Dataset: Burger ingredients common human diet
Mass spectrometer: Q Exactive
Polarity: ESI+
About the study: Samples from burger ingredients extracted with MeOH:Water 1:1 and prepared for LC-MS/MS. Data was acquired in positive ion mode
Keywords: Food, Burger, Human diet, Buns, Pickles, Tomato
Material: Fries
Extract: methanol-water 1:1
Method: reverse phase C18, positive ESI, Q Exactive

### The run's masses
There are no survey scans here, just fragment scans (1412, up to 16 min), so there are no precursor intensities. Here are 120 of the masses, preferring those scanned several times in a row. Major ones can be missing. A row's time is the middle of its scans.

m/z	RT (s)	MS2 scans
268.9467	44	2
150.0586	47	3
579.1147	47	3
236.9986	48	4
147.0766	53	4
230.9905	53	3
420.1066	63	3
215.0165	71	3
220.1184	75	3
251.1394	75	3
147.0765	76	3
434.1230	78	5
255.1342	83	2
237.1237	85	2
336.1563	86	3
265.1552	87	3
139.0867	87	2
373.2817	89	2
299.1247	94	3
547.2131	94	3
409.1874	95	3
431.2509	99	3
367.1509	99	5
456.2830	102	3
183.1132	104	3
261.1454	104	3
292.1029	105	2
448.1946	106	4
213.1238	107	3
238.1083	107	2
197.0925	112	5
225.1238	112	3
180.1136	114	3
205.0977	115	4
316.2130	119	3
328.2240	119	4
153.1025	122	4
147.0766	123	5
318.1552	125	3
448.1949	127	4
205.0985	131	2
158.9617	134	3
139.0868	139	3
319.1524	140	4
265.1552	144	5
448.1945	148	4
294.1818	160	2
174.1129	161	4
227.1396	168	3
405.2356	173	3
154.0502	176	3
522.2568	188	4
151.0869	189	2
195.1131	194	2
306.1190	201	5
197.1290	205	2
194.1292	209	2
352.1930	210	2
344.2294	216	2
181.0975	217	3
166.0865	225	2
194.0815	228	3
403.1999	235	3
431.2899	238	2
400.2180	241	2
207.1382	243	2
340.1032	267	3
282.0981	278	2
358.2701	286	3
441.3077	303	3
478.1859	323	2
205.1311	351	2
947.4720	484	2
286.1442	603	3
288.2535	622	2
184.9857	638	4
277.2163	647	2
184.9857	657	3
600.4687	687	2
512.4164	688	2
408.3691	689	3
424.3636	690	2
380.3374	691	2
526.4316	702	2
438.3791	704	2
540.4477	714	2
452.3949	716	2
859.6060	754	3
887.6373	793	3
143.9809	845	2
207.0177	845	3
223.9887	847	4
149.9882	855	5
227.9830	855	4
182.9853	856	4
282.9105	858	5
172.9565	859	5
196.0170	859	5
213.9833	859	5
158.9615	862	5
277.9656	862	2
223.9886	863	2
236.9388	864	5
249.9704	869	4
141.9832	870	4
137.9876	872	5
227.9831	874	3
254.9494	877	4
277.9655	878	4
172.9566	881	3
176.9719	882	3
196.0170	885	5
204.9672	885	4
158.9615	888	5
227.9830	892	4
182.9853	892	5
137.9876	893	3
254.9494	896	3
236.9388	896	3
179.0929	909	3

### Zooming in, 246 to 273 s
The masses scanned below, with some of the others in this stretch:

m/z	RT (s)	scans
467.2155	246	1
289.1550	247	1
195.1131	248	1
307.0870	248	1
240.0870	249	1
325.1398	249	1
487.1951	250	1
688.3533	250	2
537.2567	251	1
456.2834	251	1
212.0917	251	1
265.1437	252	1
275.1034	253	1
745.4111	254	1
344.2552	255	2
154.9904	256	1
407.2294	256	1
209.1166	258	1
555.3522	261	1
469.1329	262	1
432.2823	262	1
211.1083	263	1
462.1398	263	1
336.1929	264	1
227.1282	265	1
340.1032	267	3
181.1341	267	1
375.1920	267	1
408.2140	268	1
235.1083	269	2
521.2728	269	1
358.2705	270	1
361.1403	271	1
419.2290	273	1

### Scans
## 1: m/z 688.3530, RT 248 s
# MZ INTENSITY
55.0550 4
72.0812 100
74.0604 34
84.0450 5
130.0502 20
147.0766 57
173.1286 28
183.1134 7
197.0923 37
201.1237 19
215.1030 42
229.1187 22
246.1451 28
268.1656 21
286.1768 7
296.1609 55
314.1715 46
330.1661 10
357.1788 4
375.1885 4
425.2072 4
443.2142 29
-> C29H50N7O12+; most likely C29H49N7O12 as [M+H]+. No structure assigned. Confidence 0.96. Class: Carboxylic acids and derivatives.
Chance of each structure for C29H49N7O12 [M+H]+: CC(=O)NC(C)C(=O)NC(C(=O)NC(C(=O)NC(CCC(=O)O)C(=O)NC(C(=O)NC(CCC(N)=O)C(=O)O)C(C)C)C(C)C)C(C)O (in silico), p=19%; something else, p=81%
Fragment ions: 330.1661: C14H24N3O6+; 296.1609: C14H22N3O4+; 268.1656: C13H22N3O3+; 246.1451: C10H20N3O4+; 229.1187: C10H17N2O4+; 215.1030: C9H15N2O4+; 201.1237: C9H17N2O3+; 197.0923: C9H13N2O3+; 183.1134: C9H15N2O2+; 173.1286: C8H17N2O2+; 147.0766: C5H11N2O3+; 130.0502: C5H8NO3+; 84.0450: C4H6NO+; 74.0604: C3H8NO+; 72.0812: C4H10N+

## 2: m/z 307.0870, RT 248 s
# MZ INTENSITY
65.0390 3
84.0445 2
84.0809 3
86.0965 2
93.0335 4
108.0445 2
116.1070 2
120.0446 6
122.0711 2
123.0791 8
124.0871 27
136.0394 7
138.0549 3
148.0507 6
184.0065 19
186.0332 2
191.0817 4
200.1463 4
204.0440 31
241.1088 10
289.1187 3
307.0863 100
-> Likely Cc1cc(C)nc(NS(=O)(=O)c2ccc(NC=O)cc2)n1 (C13H14N4O3S, [M+H]+). Confidence 0.72. Class: Benzene and substituted derivatives.
Chance of each structure for C13H14N4O3S [M+H]+: Cc1cc(C)nc(NS(=O)(=O)c2ccc(NC=O)cc2)n1, p=72%; something else, p=28%
Fragment ions: 307.0863: precursor; 241.1088: C13H13N4O+ (H2O2S lost); 204.0440: C6H10N3O3S+ (C7H5N lost); 191.0817: C10H11N2O2+ (C3H4N2OS lost); 186.0332: C6H8N3O2S+ (piece *S(=O)(=O)Nc1nc(C)cc(C)n1); 184.0065: C7H6NO3S+ (piece *S(=O)(=O)c1ccc(NC=O)cc1); 148.0507: C7H6N3O+ (C6H9NO2S lost); 138.0549: C7H8NO2+ (C6H7N3OS lost); 136.0394: C7H6NO2+ (C6H9N3OS lost); 124.0871: C6H10N3+ (piece *Nc1nc(C)cc(C)n1); 123.0791: C6H9N3+•; 122.0711: C6H8N3+ (piece *Nc1nc(C)cc(C)n1); 120.0446: C7H6NO+ (piece *c1ccc(NC=O)cc1); 108.0445: C6H6NO+ (C7H9N3O2S lost); 93.0335: C6H5O+; 84.0809: C5H10N+; 84.0445: C4H6NO+; 65.0390: C5H5+

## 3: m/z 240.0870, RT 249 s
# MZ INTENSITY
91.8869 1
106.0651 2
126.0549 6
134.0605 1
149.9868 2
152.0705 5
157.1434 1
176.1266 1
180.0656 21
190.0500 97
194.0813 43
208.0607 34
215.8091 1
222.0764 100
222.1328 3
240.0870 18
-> C11H14NO5+; most likely C11H13NO5 as [M+H]+. No structure assigned. Confidence 0.96.
Chance of each structure for C11H13NO5 [M+H]+: monocillinol B, C=C1OC2C=C(C(=O)OC)CC(O)C2NC1=O, p=28%; something else, p=72%
Fragment ions: 240.0870: precursor; 222.0764: C11H12NO4+ (H2O lost); 208.0607: C10H10NO4+ (CH4O lost); 194.0813: C10H12NO3+ (CH2O2 lost); 190.0500: C10H8NO3+; 180.0656: C9H10NO3+ (C2H4O2 lost); 152.0705: C8H10NO2+ (C3H4O3 lost); 126.0549: C6H8NO2+ (C5H6O3 lost)

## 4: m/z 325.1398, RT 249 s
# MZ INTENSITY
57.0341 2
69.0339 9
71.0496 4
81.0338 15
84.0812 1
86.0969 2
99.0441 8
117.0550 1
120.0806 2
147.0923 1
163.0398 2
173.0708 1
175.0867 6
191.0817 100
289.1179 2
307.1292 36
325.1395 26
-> The ion is C15H21N2O6+. Confidence 1.00. Class: Diazanaphthalenes.
Fragment ions: 325.1395: precursor; 307.1292: C15H19N2O5+ (H2O lost); 191.0817: C10H11N2O2+ (C5H10O4 lost); 175.0867: C10H11N2O+ (C5H10O5 lost); 99.0441: C5H7O2+; 81.0338: C5H5O+; 71.0496: C4H7O+; 69.0339: C4H5O+

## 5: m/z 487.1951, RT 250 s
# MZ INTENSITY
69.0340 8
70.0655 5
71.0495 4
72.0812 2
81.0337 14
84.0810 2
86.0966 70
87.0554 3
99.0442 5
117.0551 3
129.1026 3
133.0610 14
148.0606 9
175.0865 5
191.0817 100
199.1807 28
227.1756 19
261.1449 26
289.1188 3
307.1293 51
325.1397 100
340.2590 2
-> C21H31N2O11+; most likely C21H30N2O11 as [M+H]+. No structure assigned. Confidence 0.75.
Fragment ions: 325.1397: C15H21N2O6+ (C6H10O5 lost); 307.1293: C15H19N2O5+ (C6H12O6 lost); 261.1449: C11H21N2O5+; 227.1756: C12H23N2O2+; 199.1807: C11H23N2O+; 191.0817: C10H11N2O2+; 175.0865: C10H11N2O+; 148.0606: C5H10NO4+; 133.0610: C4H9N2O3+; 99.0442: C5H7O2+; 86.0966: C5H12N+; 81.0337: C5H5O+; 71.0495: C4H7O+; 70.0655: C4H8N+; 69.0340: C4H5O+

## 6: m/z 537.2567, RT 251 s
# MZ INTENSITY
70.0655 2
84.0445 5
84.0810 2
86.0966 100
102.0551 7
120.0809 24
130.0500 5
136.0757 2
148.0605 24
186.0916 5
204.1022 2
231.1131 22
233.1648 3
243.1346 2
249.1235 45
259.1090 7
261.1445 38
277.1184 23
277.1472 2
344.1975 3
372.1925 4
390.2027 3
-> C25H37N4O9+; most likely C25H36N4O9 as [M+H]+. No structure assigned. Confidence 0.97. Class: Polypeptides.
Fragment ions: 372.1925: C20H26N3O4+ (C5H11NO5 lost); 277.1184: C14H17N2O4+; 261.1445: C11H21N2O5+; 259.1090: C14H15N2O3+; 249.1235: C13H17N2O3+; 231.1131: C13H15N2O2+; 186.0916: C12H12NO+; 148.0605: C5H10NO4+; 130.0500: C5H8NO3+; 120.0809: C8H10N+; 102.0551: C4H8NO2+; 86.0966: C5H12N+; 84.0445: C4H6NO+

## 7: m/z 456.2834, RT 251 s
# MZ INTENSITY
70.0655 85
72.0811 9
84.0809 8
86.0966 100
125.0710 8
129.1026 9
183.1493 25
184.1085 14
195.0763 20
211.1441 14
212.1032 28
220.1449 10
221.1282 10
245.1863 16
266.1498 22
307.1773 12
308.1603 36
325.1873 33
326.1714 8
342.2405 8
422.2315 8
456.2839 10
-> C21H38N5O6+; most likely C21H37N5O6 as [M+H]+. No structure assigned. A better scan would help confirm this. Confidence 0.78.
Fragment ions: 456.2839: precursor; 326.1714: C15H24N3O5+ (C6H14N2O lost); 325.1873: C15H25N4O4+ (C6H13NO2 lost); 308.1603: C15H22N3O4+ (C6H16N2O2 lost); 307.1773: C15H23N4O3+ (C6H15NO3 lost); 266.1498: C13H20N3O3+ (C8H18N2O3 lost); 245.1863: C12H25N2O3+; 221.1282: C12H17N2O2+; 220.1449: C12H18N3O+; 212.1032: C9H14N3O3+; 211.1441: C11H19N2O2+; 195.0763: C9H11N2O3+; 184.1085: C8H14N3O2+; 183.1493: C10H19N2O+; 129.1026: C6H13N2O+; 125.0710: C6H9N2O+; 86.0966: C5H12N+; 84.0809: C5H10N+; 72.0811: C4H10N+; 70.0655: C4H8N+

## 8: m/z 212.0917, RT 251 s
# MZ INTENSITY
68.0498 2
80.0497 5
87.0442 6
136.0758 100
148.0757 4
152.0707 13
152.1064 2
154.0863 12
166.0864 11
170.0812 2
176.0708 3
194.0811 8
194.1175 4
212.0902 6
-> [M+H]+ of C10H13NO4; best candidate, uncertain: 4-[2-(2-hydroxyacetyl)pyrrol-1-yl]butanoic acid, O=C(O)CCCn1cccc1C(=O)CO. Confidence 0.52.
Chance of each structure for C10H13NO4 [M+H]+: 4-[2-(2-hydroxyacetyl)pyrrol-1-yl]butanoic acid, O=C(O)CCCn1cccc1C(=O)CO, p=52%; 4-[2-formyl-5-(hydroxymethyl)pyrrol-1-yl]butanoic acid, O=Cc1ccc(CO)n1CCCC(=O)O, p=5%; something else, p=43%
Fragment ions: 212.0902: precursor; 194.0811: C10H12NO3+ (H2O lost); 166.0864: C9H12NO2+ (CH2O2 lost); 154.0863: C8H12NO2+ (C2H2O2 lost); 152.0707: C8H10NO2+ (C2H4O2 lost); 148.0757: C9H10NO+ (CH2O2 + H2O lost); 136.0758: C8H10NO+ (C2H4O3 lost); 87.0442: C4H7O2+ (C6H7NO2 lost); 80.0497: C5H6N+ (C5H8O4 lost)

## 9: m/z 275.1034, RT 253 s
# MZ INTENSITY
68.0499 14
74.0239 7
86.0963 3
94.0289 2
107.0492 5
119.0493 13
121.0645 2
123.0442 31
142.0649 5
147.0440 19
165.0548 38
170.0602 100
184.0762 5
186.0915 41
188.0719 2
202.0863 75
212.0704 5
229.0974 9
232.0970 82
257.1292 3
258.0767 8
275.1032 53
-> Ion formula probably C14H15N2O4+. Confidence 0.76.
Fragment ions: 275.1032: precursor; 258.0767: C14H12NO4+ (NH3 lost); 232.0970: C13H14NO3+ (HNCO lost); 229.0974: C13H13N2O2+ (CH2O2 lost); 212.0704: C13H10NO2+ (CH5NO2 lost); 202.0863: C12H12NO2+ (C2H3NO2 lost); 186.0915: C12H12NO+ (C2H3NO3 lost); 184.0762: C12H10NO+ (C2H5NO3 lost); 170.0602: C11H8NO+ (C3H7NO3 lost); 165.0548: C9H9O3+ (C5H6N2O lost); 147.0440: C9H7O2+ (C5H8N2O2 lost); 142.0649: C10H8N+ (C4H7NO4 lost); 123.0442: C7H7O2+ (C7H8N2O2 lost); 119.0493: C8H7O+ (C6H8N2O3 lost); 107.0492: C7H7O+ (C7H8N2O3 lost); 74.0239: C2H4NO2+; 68.0499: C4H6N+

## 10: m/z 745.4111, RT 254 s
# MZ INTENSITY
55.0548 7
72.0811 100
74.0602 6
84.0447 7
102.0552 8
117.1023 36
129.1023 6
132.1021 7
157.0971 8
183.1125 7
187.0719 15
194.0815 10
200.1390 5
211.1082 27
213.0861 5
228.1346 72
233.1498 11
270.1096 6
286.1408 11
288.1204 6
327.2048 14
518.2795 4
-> Small ions: 157.0971 C7H13N2O2+, 132.1021 C6H14NO2+, 129.1023 C6H13N2O+, 117.1023 C5H13N2O+, 102.0552 C4H8NO2+, 84.0447 C4H6NO+, 74.0602 C3H8NO+, 72.0811 C4H10N+, 55.0548 C4H7+. Formula: undetermined. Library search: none.

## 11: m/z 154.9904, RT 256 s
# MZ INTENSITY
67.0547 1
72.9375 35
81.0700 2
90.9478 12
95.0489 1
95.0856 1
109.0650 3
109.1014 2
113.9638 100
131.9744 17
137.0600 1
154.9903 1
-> Likely inorganic or metal-containing ion. Confidence 0.80.

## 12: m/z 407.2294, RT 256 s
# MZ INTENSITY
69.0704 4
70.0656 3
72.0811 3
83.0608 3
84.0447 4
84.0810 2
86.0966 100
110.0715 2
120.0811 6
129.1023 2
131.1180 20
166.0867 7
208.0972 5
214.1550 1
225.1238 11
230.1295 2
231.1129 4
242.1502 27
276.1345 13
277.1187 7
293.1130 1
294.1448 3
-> [M+H]+ of C20H30N4O5; a weak lead is Leu-Gln-Phe, CC(C)CC(N)C(=O)NC(CCC(N)=O)C(=O)NC(Cc1ccccc1)C(=O)O or something close to it. Confidence 0.52. Class: Polypeptides.
Fragment ions: 277.1187: C14H17N2O4+ (C6H14N2O lost); 276.1345: C14H18N3O3+ (C6H13NO2 lost); 242.1502: C11H20N3O3+ (C9H11NO2 lost); 225.1238: C11H17N2O3+ (C9H14N2O2 lost); 208.0972: C11H14NO3+ (C9H17N3O2 lost); 166.0867: C9H12NO2+; 131.1180: C6H15N2O+; 120.0811: C8H10N+; 86.0966: C5H12N+

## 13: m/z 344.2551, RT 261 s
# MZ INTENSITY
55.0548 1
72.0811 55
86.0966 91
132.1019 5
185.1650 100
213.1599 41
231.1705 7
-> C17H34N3O4+; most likely C17H33N3O4 as [M+H]+. No structure assigned. Confidence 0.99. Class: Polypeptides.
Chance of each structure for C17H33N3O4 [M+H]+: Val-Ile-Ile, CCC(C)C(NC(=O)C(NC(=O)C(N)C(C)C)C(C)CC)C(=O)O, p=6%; Val-Ile-Leu, CCC(C)C(NC(=O)C(N)C(C)C)C(=O)NC(CC(C)C)C(=O)O, p=4%; Val-Leu-Ile, CCC(C)C(NC(=O)C(CC(C)C)NC(=O)C(N)C(C)C)C(=O)O, p=3%; something else, p=87%
Fragment ions: 231.1705: C11H23N2O3+ (C6H11NO lost); 213.1599: C11H21N2O2+ (C6H13NO2 lost); 185.1650: C10H21N2O+ (C7H13NO3 lost); 132.1019: C6H14NO2+; 86.0966: C5H12N+; 72.0811: C4H10N+

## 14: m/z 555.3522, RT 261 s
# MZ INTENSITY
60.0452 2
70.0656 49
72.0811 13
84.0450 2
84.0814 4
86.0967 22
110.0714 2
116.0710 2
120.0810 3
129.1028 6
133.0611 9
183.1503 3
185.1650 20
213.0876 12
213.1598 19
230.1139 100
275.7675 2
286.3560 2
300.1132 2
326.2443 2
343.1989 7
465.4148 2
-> C26H47N6O7+; most likely C26H46N6O7 as [M+H]+. No structure assigned. Confidence 0.88. Class: Polypeptides.
Fragment ions: 343.1989: C15H27N4O5+; 230.1139: C9H16N3O4+; 213.1598: C11H21N2O2+; 213.0876: C9H13N2O4+; 185.1650: C10H21N2O+; 133.0611: C4H9N2O3+; 129.1028: C6H13N2O+; 86.0967: C5H12N+; 84.0814: C5H10N+; 72.0811: C4H10N+; 70.0656: C4H8N+

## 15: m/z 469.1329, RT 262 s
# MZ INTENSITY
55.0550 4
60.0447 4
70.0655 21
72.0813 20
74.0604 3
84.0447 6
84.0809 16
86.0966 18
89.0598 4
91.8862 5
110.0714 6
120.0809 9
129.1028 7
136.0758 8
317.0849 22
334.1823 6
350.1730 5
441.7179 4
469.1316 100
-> Small ions: 136.0758 C8H10NO+, 129.1028 C6H13N2O+, 120.0809 C8H10N+, 110.0714 C5H8N3+, 89.0598 C4H9O2+, 86.0966 C5H12N+, 84.0809 C5H10N+, 84.0447 C4H6NO+, 74.0604 C3H8NO+, 72.0813 C4H10N+, 70.0655 C4H8N+, 60.0447 C2H6NO+, 55.0550 C4H7+. Possible markers: 136.0758 (tyrosine immonium), 120.0809 (phenylalanine immonium), 110.0714 (histidine immonium). Formula: undetermined. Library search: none.

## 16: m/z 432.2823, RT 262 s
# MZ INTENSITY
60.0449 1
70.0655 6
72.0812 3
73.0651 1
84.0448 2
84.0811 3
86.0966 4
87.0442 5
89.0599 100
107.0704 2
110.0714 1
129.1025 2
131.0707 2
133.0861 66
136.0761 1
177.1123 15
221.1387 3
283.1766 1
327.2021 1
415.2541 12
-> Likely Nonaethylene glycol, OCCOCCOCCOCCOCCOCCOCCOCCOCCO (C18H38O10, [M+NH4]+). Confidence 0.87. Class: Organooxygen compounds.
Chance of each structure for C18H38O10 [M+NH4]+: Nonaethylene glycol, OCCOCCOCCOCCOCCOCCOCCOCCOCCO, p=87%; something else, p=13%
Fragment ions: 415.2541: C18H39O10+ (NH3 lost); 177.1123: C8H17O4+ (piece *CCOCCOCCOCCO); 133.0861: C6H13O3+ (piece *CCOCCOCCO); 89.0599: C4H9O2+ (piece *CCOCCO); 87.0442: C4H7O2+

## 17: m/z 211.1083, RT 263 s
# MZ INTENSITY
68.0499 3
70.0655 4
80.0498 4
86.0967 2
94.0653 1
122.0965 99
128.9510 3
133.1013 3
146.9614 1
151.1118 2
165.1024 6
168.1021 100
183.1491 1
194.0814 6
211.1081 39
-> The ion is C10H15N2O3+. Confidence 0.99.
Fragment ions: 211.1081: precursor; 194.0814: C10H12NO3+ (NH3 lost); 168.1021: C9H14NO2+ (HNCO lost); 165.1024: C9H13N2O+ (CH2O2 lost); 122.0965: C8H12N+ (C2H3NO3 lost)

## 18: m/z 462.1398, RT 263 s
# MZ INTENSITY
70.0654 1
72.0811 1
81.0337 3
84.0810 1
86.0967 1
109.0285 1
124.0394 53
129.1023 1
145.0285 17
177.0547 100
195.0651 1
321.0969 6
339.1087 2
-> The ion is C22H24NO10+. Confidence 0.96. Class: Cinnamic acids and derivatives.
Fragment ions: 321.0969: C16H17O7+ (C6H7NO3 lost); 177.0547: C10H9O3+; 145.0285: C9H5O2+; 124.0394: C6H6NO2+

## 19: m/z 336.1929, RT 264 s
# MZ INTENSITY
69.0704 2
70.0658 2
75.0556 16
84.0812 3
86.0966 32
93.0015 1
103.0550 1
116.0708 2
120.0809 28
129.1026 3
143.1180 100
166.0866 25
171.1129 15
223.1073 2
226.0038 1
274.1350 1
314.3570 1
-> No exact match. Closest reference: H-Leu-Phe-OH, CC(C)CC(N)C(=O)NC(Cc1ccccc1)C(=O)O ([M+H]+ 279.1703), shifted by +57.0215 (+C2H3NO). That gives C17H25N3O4 ([M+H]+). The link is tentative.
Fragment ions: 223.1073: C11H15N2O3+ (C6H11NO lost); 166.0866: C9H12NO2+ (C8H14N2O2 lost); 143.1180: C7H15N2O+ (C10H11NO3 lost); 129.1026: C6H13N2O+; 120.0809: C8H10N+; 116.0708: C5H10NO2+; 86.0966: C5H12N+; 84.0812: C5H10N+; 70.0658: C4H8N+; 69.0704: C5H9+

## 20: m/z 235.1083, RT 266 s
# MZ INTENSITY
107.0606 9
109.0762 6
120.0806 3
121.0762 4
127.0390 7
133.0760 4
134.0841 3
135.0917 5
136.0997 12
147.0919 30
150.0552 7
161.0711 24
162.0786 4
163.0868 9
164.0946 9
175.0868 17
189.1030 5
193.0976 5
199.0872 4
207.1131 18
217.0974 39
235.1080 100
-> C12H15N2O3+; most likely C12H14N2O3 as [M+H]+. No structure assigned. Confidence 0.91.
Fragment ions: 235.1080: precursor; 217.0974: C12H13N2O2+ (H2O lost); 207.1131: C11H15N2O2+ (CO lost); 199.0872: C12H11N2O+ (2 H2O lost); 193.0976: C10H13N2O2+ (C2H2O lost); 189.1030: C11H13N2O+ (CH2O2 lost); 175.0868: C10H11N2O+ (C2H4O2 lost); 164.0946: C9H12N2O+•; 163.0868: C9H11N2O+ (C3H4O2 lost); 162.0786: C9H10N2O+•; 161.0711: C9H9N2O+ (C3H6O2 lost); 150.0552: C8H8NO2+ (C4H7NO lost); 147.0919: C9H11N2+ (C3H4O3 lost); 136.0997: C8H12N2+•; 135.0917: C8H11N2+ (C4H4O3 lost); 133.0760: C8H9N2+ (C4H6O3 lost); 127.0390: C6H7O3+ (C6H8N2 lost); 121.0762: C7H9N2+ (C5H6O3 lost); 120.0806: C8H10N+ (C4H5NO3 lost); 109.0762: C6H9N2+ (C6H6O3 lost); 107.0606: C6H7N2+ (C6H8O3 lost)

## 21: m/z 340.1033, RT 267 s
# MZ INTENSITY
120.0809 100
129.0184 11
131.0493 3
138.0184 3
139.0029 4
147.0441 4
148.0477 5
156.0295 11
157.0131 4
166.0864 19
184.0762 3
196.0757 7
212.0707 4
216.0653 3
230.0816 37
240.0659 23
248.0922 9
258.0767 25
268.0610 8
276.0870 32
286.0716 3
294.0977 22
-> C15H18NO8+; most likely C15H17NO8 as [M+H]+. No structure assigned. Confidence 0.98. Class: Carboxylic acids and derivatives.
Chance of each structure for C15H17NO8 [M+H]+: O=C(O)CC(O)(CC(=O)O)C(=O)NC(Cc1ccccc1)C(=O)O, p=18%; O=C(O)CC(O)(CC(=O)NC(Cc1ccccc1)C(=O)O)C(=O)O, p=16%; something else, p=66%
Fragment ions: 294.0977: C14H16NO6+ (CH2O2 lost); 276.0870: C14H14NO5+ (CH2O2 + H2O lost); 268.0610: C15H10NO4+; 258.0767: C14H12NO4+; 248.0922: C13H14NO4+ (C2H4O4 lost); 240.0659: C14H10NO3+; 230.0816: C13H12NO3+ (C2H6O5 lost); 196.0757: C13H10NO+; 166.0864: C9H12NO2+ (C6H6O6 lost); 156.0295: C6H6NO4+ (C9H12O4 lost); 129.0184: C5H5O4+; 120.0809: C8H10N+

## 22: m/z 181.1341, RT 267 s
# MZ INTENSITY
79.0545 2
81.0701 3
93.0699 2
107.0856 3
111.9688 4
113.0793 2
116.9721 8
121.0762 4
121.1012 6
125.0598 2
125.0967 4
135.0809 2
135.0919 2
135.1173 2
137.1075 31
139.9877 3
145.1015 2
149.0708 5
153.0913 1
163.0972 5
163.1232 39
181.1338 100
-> The ion is C10H17N2O+. Confidence 0.91.
Fragment ions: 181.1338: precursor; 163.1232: C10H15N2+ (H2O lost); 137.1075: C8H13N2+ (C2H4O lost); 135.0919: C8H11N2+ (C2H6O lost); 135.0809: C9H11O+ (CH6N2 lost); 125.0967: C8H13O+ (C2H4N2 lost); 121.1012: C9H13+ (CH4N2O lost); 121.0762: C7H9N2+ (C3H8O lost); 107.0856: C8H11+ (C2H6N2O lost); 93.0699: C7H9+ (C3H8N2O lost); 81.0701: C6H9+ (C4H8N2O lost); 79.0545: C6H7+ (C4H10N2O lost)

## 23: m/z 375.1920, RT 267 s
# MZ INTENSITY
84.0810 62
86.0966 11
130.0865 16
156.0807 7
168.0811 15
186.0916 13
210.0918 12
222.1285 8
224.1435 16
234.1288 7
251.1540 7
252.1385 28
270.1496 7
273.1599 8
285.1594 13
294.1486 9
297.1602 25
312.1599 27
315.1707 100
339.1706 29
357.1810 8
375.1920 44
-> C20H27N2O5+; most likely C20H26N2O5 as [M+H]+. No structure assigned. Confidence 0.89.
Fragment ions: 375.1920: precursor; 357.1810: C20H25N2O4+ (H2O lost); 339.1706: C20H23N2O3+ (2 H2O lost); 315.1707: C18H23N2O3+ (C2H4O2 lost); 312.1599: C19H22NO3+ (CH5NO2 lost); 297.1602: C18H21N2O2+ (C2H6O3 lost); 294.1486: C19H20NO2+; 285.1594: C17H21N2O2+ (C3H6O3 lost); 273.1599: C16H21N2O2+ (C4H6O3 lost); 270.1496: C17H20NO2+ (C3H7NO3 lost); 252.1385: C17H18NO+ (C3H9NO4 lost); 251.1540: C17H19N2+ (C3H8O5 lost); 234.1288: C17H16N+; 224.1435: C16H18N+ (C4H9NO5 lost); 222.1285: C16H16N+ (C4H11NO5 lost); 210.0918: C14H12NO+ (C6H15NO4 lost); 186.0916: C12H12NO+ (C8H15NO4 lost); 168.0811: C12H10N+; 156.0807: C11H10N+; 130.0865: C6H12NO2+; 86.0966: C5H12N+; 84.0810: C5H10N+

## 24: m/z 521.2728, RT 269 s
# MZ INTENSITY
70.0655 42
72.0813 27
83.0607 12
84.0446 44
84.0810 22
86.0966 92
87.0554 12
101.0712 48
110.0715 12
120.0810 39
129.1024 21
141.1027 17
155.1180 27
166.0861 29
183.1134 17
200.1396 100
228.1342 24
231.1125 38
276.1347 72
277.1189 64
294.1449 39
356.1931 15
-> Ion formula probably C24H37N6O7+. Confidence 0.59.
Chance of each structure for C24H36N6O7 [M+H]+: CC(C)CC(NC(=O)C(N)CC(N)=O)C(=O)NC(CCC(N)=O)C(=O)NC(Cc1ccccc1)C(=O)O (in silico), p=6%; CC(C)CC(NC(=O)CNC(=O)CN)C(=O)NC(Cc1ccccc1)C(=O)NCC(=O)NC(C=O)CO, p=4%; CCC(C)C(NC(=O)C(N)CC(N)=O)C(=O)NC(CCC(N)=O)C(=O)NC(Cc1ccccc1)C(=O)O (in silico), p=3%; something else, p=87%
Fragment ions: 356.1931: C15H26N5O5+ (C9H11NO2 lost); 294.1449: C14H20N3O4+; 276.1347: C14H18N3O3+; 231.1125: C13H15N2O2+; 228.1342: C10H18N3O3+; 200.1396: C9H18N3O2+; 183.1134: C9H15N2O2+; 166.0861: C9H12NO2+; 155.1180: C8H15N2O+; 141.1027: C7H13N2O+; 129.1024: C6H13N2O+; 120.0810: C8H10N+; 110.0715: C5H8N3+; 101.0712: C4H9N2O+; 87.0554: C3H7N2O+; 86.0966: C5H12N+; 84.0810: C5H10N+; 84.0446: C4H6NO+; 83.0607: C4H7N2+; 72.0813: C4H10N+; 70.0655: C4H8N+

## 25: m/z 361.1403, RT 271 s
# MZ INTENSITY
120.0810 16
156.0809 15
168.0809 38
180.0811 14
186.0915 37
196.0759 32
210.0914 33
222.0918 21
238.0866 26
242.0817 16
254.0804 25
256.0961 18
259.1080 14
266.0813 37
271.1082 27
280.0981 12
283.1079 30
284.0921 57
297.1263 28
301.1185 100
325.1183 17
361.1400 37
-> C18H21N2O6+; most likely C18H20N2O6 as [M+H]+. No structure assigned. Confidence 0.91.
Fragment ions: 361.1400: precursor; 325.1183: C18H17N2O4+ (2 H2O lost); 301.1185: C16H17N2O4+ (C2H4O2 lost); 284.0921: C16H14NO4+ (C2H7NO2 lost); 283.1079: C16H15N2O3+ (C2H6O3 lost); 280.0981: C17H14NO3+; 271.1082: C15H15N2O3+ (C3H6O3 lost); 266.0813: C16H12NO3+; 259.1080: C14H15N2O3+ (C4H6O3 lost); 256.0961: C15H14NO3+ (C3H7NO3 lost); 242.0817: C14H12NO3+ (C4H9NO3 lost); 238.0866: C15H12NO2+ (C3H9NO4 lost); 222.0918: C15H12NO+ (C3H9NO5 lost); 210.0914: C14H12NO+ (C4H9NO5 lost); 196.0759: C13H10NO+ (C5H11NO5 lost); 186.0915: C12H12NO+ (C6H9NO5 lost); 180.0811: C13H10N+ (C5H11NO6 lost); 168.0809: C12H10N+ (C6H11NO6 lost); 156.0809: C11H10N+; 120.0810: C8H10N+

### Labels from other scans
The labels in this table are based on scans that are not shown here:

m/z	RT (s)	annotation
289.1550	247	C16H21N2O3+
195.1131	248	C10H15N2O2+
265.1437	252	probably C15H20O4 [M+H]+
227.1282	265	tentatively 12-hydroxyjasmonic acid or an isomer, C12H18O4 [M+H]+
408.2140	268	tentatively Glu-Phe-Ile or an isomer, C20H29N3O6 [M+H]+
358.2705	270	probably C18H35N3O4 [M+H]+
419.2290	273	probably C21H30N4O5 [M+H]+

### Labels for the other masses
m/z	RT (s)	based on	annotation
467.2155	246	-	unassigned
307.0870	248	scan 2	likely Cc1cc(C)nc(NS(=O)(=O)c2ccc(NC=O)cc2)n1, C13H14N4O3S [M+H]+
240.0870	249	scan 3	probably C11H13NO5 [M+H]+
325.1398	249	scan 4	C15H21N2O6+
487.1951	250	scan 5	probably C21H30N2O11 [M+H]+
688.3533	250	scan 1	probably C29H49N7O12 [M+H]+
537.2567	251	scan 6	probably C25H36N4O9 [M+H]+
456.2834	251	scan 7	probably C21H37N5O6 [M+H]+
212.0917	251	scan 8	tentatively 4-[2-(2-hydroxyacetyl)pyrrol-1-yl]butanoic acid, C10H13NO4 [M+H]+
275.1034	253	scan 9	tentatively C14H15N2O4+
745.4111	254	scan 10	unassigned
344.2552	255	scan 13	probably C17H33N3O4 [M+H]+
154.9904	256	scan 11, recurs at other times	probably an inorganic or metal-containing ion (perhaps background, or a peak's tail)
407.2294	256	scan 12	tentatively Leu-Gln-Phe or an isomer, C20H30N4O5 [M+H]+
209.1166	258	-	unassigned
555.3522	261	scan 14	probably C26H46N6O7 [M+H]+
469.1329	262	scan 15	unassigned
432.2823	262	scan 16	likely Nonaethylene glycol, C18H38O10 [M+NH4]+, usually a lab contaminant
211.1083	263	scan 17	C10H15N2O3+
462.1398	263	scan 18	C22H24NO10+
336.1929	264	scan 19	probably C17H25N3O4 [M+H]+
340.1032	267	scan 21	probably C15H17NO8 [M+H]+
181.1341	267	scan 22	C10H17N2O+
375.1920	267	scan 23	probably C20H26N2O5 [M+H]+
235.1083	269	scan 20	probably C12H14N2O3 [M+H]+
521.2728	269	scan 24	tentatively C24H37N6O7+
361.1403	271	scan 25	probably C18H20N2O6 [M+H]+